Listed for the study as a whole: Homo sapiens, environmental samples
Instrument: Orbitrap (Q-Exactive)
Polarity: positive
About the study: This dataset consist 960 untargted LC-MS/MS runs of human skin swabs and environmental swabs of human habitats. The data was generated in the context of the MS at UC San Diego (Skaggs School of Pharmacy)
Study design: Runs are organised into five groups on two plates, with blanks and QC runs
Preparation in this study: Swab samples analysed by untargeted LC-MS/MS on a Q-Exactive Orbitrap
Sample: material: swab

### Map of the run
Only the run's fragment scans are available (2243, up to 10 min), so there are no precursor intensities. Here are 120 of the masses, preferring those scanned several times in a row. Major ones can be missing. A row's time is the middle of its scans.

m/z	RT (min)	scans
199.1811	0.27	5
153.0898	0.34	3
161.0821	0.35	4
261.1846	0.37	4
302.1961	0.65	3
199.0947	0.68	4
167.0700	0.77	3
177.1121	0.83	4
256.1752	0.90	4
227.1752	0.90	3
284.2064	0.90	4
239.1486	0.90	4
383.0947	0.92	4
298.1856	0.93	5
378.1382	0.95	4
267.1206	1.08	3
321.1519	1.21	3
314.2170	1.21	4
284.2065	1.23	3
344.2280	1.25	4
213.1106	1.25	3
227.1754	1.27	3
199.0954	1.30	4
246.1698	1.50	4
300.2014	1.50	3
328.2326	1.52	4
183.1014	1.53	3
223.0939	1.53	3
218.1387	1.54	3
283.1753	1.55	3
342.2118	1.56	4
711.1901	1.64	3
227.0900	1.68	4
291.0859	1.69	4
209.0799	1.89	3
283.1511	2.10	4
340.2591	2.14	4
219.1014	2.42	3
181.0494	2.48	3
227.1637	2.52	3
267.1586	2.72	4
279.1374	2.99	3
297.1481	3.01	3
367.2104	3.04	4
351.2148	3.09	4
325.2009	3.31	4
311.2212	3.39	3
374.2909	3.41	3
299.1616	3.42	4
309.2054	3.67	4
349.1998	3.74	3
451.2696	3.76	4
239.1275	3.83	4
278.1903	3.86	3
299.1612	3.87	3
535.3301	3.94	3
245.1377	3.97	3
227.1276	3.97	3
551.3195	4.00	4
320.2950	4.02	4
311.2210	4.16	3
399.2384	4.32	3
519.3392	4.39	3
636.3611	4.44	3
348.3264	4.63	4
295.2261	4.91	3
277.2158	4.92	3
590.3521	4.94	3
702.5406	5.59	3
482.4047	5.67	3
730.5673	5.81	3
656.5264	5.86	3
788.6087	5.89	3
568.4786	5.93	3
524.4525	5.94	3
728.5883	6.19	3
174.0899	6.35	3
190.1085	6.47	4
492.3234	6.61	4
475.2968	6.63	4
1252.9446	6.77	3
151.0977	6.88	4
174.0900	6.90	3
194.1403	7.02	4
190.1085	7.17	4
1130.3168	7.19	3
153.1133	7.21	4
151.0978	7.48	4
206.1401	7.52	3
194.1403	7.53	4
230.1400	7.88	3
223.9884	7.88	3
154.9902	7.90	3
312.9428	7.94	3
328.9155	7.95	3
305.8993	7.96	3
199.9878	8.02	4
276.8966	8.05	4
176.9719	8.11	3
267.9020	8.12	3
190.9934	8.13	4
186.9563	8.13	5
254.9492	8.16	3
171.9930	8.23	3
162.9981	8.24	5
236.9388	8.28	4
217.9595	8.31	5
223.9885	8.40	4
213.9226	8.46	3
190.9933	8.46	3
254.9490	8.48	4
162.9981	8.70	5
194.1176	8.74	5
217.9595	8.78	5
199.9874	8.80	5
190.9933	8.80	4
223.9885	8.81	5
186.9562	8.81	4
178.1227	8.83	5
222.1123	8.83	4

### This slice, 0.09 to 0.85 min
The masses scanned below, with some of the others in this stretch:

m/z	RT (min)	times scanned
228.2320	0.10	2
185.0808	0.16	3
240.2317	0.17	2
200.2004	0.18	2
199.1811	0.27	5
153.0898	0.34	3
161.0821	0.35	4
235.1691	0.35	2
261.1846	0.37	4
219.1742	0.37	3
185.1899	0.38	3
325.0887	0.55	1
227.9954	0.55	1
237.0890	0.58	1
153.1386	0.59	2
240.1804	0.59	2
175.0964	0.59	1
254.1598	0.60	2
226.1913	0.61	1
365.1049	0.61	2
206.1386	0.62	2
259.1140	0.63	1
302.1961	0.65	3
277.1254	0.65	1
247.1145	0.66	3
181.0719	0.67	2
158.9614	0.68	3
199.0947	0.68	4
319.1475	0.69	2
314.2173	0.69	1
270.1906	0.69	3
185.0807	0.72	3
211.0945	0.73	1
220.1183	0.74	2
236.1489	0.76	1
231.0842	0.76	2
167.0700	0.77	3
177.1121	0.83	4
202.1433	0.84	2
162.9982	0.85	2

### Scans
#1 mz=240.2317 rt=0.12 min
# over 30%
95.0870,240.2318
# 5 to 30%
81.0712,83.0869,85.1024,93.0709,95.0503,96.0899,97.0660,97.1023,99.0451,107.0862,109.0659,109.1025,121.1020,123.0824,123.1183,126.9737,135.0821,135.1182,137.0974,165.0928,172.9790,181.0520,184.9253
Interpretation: Ion formula probably C15H30NO+.

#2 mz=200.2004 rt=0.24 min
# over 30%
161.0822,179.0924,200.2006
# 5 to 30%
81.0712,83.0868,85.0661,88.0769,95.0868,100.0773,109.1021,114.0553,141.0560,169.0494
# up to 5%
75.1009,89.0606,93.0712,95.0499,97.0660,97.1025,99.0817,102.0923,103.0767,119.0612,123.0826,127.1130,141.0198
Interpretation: Ion formula probably C12H26NO+. A better scan would help confirm this. Much of the strong signal is not assigned to this ion.

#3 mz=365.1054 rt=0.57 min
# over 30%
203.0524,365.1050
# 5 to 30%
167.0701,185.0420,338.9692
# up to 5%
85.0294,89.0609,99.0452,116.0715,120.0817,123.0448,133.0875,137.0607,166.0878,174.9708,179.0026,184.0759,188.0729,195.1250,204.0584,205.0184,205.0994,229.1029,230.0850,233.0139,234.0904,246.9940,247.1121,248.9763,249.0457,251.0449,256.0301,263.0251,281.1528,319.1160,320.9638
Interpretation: Ion C12H22NaO11+, likely [M+Na]+ of C12H22O11; structure open. (p = 0.71).
Fragment ions: 85.0294 C4H5O2+; 167.0701 C9H11O3+; 185.0420 C6H10NaO5+; 203.0524 C6H12NaO6+; 365.1050 C12H22NaO11+ (precursor)

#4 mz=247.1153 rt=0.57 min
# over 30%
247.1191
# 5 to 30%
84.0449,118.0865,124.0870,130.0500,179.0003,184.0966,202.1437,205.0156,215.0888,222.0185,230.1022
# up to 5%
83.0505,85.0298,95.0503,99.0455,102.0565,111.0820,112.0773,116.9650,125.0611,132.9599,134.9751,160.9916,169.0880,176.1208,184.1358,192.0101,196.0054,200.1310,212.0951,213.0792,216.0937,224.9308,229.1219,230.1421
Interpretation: Losses from the precursor: CH4O to 215.0888. Low-mass fragments fit 124.0870 C6H10N3+, 118.0865 C5H12NO2+, 84.0449 C4H6NO+. Possible markers: 84.0449 (glutamate or glutamine fragment).

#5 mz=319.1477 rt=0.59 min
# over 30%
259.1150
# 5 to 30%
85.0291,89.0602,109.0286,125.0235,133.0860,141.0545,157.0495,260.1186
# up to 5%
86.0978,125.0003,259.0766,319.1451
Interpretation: Low-mass fragments fit 109.0286 C6H5O2+, 89.0602 C4H9O2+, 85.0291 C4H5O2+.

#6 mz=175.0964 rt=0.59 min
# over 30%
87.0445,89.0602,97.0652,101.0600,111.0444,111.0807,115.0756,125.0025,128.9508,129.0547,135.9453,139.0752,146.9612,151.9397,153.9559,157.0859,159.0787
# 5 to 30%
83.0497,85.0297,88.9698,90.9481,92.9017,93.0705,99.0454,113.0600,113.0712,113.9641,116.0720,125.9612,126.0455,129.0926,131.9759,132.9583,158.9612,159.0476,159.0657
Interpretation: Ion C8H15O4+, likely [M+H]+ of C8H14O4; structure open.

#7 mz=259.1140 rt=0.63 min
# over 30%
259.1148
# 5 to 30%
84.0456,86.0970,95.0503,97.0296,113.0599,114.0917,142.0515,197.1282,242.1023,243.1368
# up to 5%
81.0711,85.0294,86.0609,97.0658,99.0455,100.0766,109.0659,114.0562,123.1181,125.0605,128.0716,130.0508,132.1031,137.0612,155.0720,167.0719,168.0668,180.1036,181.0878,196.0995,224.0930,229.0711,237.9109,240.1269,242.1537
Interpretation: No annotation.

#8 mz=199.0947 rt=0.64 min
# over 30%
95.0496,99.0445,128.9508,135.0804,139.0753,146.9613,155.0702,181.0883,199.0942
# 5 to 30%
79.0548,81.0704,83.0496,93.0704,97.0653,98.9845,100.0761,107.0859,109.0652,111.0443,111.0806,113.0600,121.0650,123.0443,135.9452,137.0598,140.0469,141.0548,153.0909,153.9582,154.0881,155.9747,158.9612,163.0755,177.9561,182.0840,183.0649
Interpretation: Low-mass fragments fit 141.0548 C7H9O3+, 135.0804 C9H11O+, 123.0443 C7H7O2+, 121.0650 C8H9O+, 111.0806 C7H11O+.

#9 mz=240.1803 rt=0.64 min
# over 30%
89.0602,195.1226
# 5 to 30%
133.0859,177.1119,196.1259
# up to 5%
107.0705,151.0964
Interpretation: [M+NH4]+ of C10H22O5, probably 3,6,9,12-Tetraoxatetradecan-1-ol, CCOCCOCCOCCOCCO. (p = 0.73). Likely class: Organooxygen compounds.
Possible structures for C10H22O5 [M+NH4]+ (probability): 0.73 3,6,9,12-Tetraoxatetradecan-1-ol, CCOCCOCCOCCOCCO; 0.27 none of these
Fragment ions: 89.0602 C4H9O2+; 107.0705 C4H11O3+; 151.0964 C6H15O4+ (C4H11NO lost); 177.1119 C8H17O4+; 195.1226 C8H19O5+ (C2H7N lost)

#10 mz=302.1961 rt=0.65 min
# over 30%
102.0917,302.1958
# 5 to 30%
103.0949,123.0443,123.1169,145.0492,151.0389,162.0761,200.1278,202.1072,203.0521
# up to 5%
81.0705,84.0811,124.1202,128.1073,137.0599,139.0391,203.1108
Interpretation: Ion formula probably C15H28NO5+. (p = 0.66).
Possible structures for C15H27NO5 [M+H]+ (probability): 0.41 CC1(C)CC(O)CC(C)(C)N1CCOC(=O)CCC(=O)O; 0.08 CC1(C)CC(OC(=O)CCC(=O)O)CC(C)(C)N1CCO; 0.51 none of these
Fragment ions: 81.0705 C6H9+; 84.0811 C5H10N+; 102.0917 C5H12NO+; 123.0443 C7H7O2+; 123.1169 C9H15+; 128.1073 C7H14NO+; 145.0492 C6H9O4+; 151.0389 C8H7O3+; 162.0761 C6H12NO4+; 200.1278 C10H18NO3+; 202.1072 C9H16NO4+; 302.1958 C15H28NO5+ (precursor)

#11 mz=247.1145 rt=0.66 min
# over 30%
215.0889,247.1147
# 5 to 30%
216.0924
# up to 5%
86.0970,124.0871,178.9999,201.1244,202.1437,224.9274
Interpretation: Ion formula probably C9H20NaO6+. A better scan would help confirm this. (p = 0.76).
Fragment ions: 215.0889 C8H16NaO5+ (CH4O lost); 247.1147 C9H20NaO6+ (precursor)

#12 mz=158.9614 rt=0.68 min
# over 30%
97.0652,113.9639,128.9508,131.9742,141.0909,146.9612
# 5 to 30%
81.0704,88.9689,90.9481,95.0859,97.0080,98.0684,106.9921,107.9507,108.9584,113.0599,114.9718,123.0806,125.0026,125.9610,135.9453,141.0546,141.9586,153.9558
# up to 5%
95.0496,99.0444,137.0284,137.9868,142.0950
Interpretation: Likely salt cluster ion. (p = 0.80)

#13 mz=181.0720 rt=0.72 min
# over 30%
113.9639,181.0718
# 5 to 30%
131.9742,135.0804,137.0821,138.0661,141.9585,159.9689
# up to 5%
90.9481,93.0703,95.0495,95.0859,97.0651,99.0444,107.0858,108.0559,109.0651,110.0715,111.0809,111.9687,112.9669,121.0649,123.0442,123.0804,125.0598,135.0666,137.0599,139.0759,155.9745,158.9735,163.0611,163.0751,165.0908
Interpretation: Ion formula probably C7H9N4O2+.

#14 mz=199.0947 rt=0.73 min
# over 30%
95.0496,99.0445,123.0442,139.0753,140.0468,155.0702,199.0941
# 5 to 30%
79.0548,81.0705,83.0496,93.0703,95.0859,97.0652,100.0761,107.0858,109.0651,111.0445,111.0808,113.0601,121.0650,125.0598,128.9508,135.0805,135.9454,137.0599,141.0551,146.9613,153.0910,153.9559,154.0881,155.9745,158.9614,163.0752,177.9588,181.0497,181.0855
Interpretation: Losses from the precursor: H2O to 181.0855. Low-mass fragments fit 141.0551 C7H9O3+, 135.0805 C9H11O+, 125.0598 C7H9O2+, 123.0442 C7H7O2+, 121.0650 C8H9O+, 107.0858 C8H11+.

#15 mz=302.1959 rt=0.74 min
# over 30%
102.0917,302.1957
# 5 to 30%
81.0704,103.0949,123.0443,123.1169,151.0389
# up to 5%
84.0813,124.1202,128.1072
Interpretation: [M+H]+ of C15H27NO5, probably CC1(C)CC(OC(=O)CCC(=O)O)CC(C)(C)N1CCO. (p = 0.71).
Possible structures for C15H27NO5 [M+H]+ (probability): 0.71 CC1(C)CC(OC(=O)CCC(=O)O)CC(C)(C)N1CCO; 0.29 none of these
Fragment ions: 81.0704 C6H9+; 102.0917 C5H12NO+; 123.0443 C7H7O2+; 123.1169 C9H15+; 128.1072 C7H14NO+; 151.0389 C8H7O3+; 302.1957 C15H28NO5+ (precursor)

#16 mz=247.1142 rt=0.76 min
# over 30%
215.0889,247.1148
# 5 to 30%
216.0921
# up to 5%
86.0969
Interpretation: Ion formula probably C9H20NaO6+. A better scan would help confirm this. (p = 0.76).
Fragment ions: 215.0889 C8H16NaO5+ (CH4O lost); 247.1148 C9H20NaO6+ (precursor)

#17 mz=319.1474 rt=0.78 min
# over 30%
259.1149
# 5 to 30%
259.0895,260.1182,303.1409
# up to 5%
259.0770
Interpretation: Tentative formulas, best first: C17H23N2O2S+ 0.23.

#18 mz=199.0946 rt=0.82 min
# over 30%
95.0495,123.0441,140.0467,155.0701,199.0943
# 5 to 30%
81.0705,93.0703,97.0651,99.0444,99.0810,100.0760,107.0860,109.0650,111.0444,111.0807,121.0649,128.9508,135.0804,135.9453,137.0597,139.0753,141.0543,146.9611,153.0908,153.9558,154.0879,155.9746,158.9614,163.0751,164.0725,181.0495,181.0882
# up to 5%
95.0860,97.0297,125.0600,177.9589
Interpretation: Low-mass fragments fit 135.0804 C9H11O+, 123.0441 C7H7O2+, 99.0810 C6H11O+.

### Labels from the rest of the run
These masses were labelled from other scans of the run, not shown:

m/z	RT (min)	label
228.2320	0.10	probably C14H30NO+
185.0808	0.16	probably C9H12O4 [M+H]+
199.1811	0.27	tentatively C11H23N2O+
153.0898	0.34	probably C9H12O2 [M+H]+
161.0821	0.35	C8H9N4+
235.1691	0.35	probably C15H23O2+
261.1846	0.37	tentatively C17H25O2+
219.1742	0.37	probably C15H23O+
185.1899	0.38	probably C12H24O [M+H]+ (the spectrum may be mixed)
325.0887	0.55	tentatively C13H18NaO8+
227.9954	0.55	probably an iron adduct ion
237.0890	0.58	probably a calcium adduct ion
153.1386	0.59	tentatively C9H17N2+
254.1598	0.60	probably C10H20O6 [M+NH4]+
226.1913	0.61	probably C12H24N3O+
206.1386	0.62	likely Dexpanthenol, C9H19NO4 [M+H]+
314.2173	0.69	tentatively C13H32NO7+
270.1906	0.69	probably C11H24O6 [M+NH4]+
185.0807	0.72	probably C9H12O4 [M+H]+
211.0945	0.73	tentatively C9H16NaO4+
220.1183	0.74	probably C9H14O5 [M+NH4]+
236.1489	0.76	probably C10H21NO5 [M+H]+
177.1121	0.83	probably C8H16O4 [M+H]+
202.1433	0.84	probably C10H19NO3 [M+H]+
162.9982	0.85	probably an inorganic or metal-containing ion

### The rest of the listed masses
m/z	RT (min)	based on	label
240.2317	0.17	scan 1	tentatively C15H30NO+
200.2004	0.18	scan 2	tentatively C12H26NO+ (the spectrum may be mixed)
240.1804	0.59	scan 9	likely 3,6,9,12-Tetraoxatetradecan-1-ol, C10H22O5 [M+NH4]+, usually a lab contaminant
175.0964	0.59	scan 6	probably C8H14O4 [M+H]+
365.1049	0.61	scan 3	probably C12H22O11 [M+Na]+
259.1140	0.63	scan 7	unlabelled
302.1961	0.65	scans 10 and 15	likely CC1(C)CC(OC(=O)CCC(=O)O)CC(C)(C)N1CCO, C15H27NO5 [M+H]+, usually a lab contaminant
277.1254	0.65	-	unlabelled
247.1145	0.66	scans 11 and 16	tentatively C9H20NaO6+
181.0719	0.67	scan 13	tentatively C7H9N4O2+
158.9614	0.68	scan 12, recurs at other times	probably a salt cluster ion (perhaps background, or a peak's tail)
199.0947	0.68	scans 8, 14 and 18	unlabelled
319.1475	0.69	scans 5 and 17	unlabelled
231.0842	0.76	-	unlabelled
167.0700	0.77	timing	probably [M+H-H2O]+ of the molecule that gives 185.0807 (C9H12O4)

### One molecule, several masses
- At 0.72 min, 2 masses probably come from one molecule, C9H12O4: 185.0807 [M+H]+ and 167.0700 [M+H-H2O]+.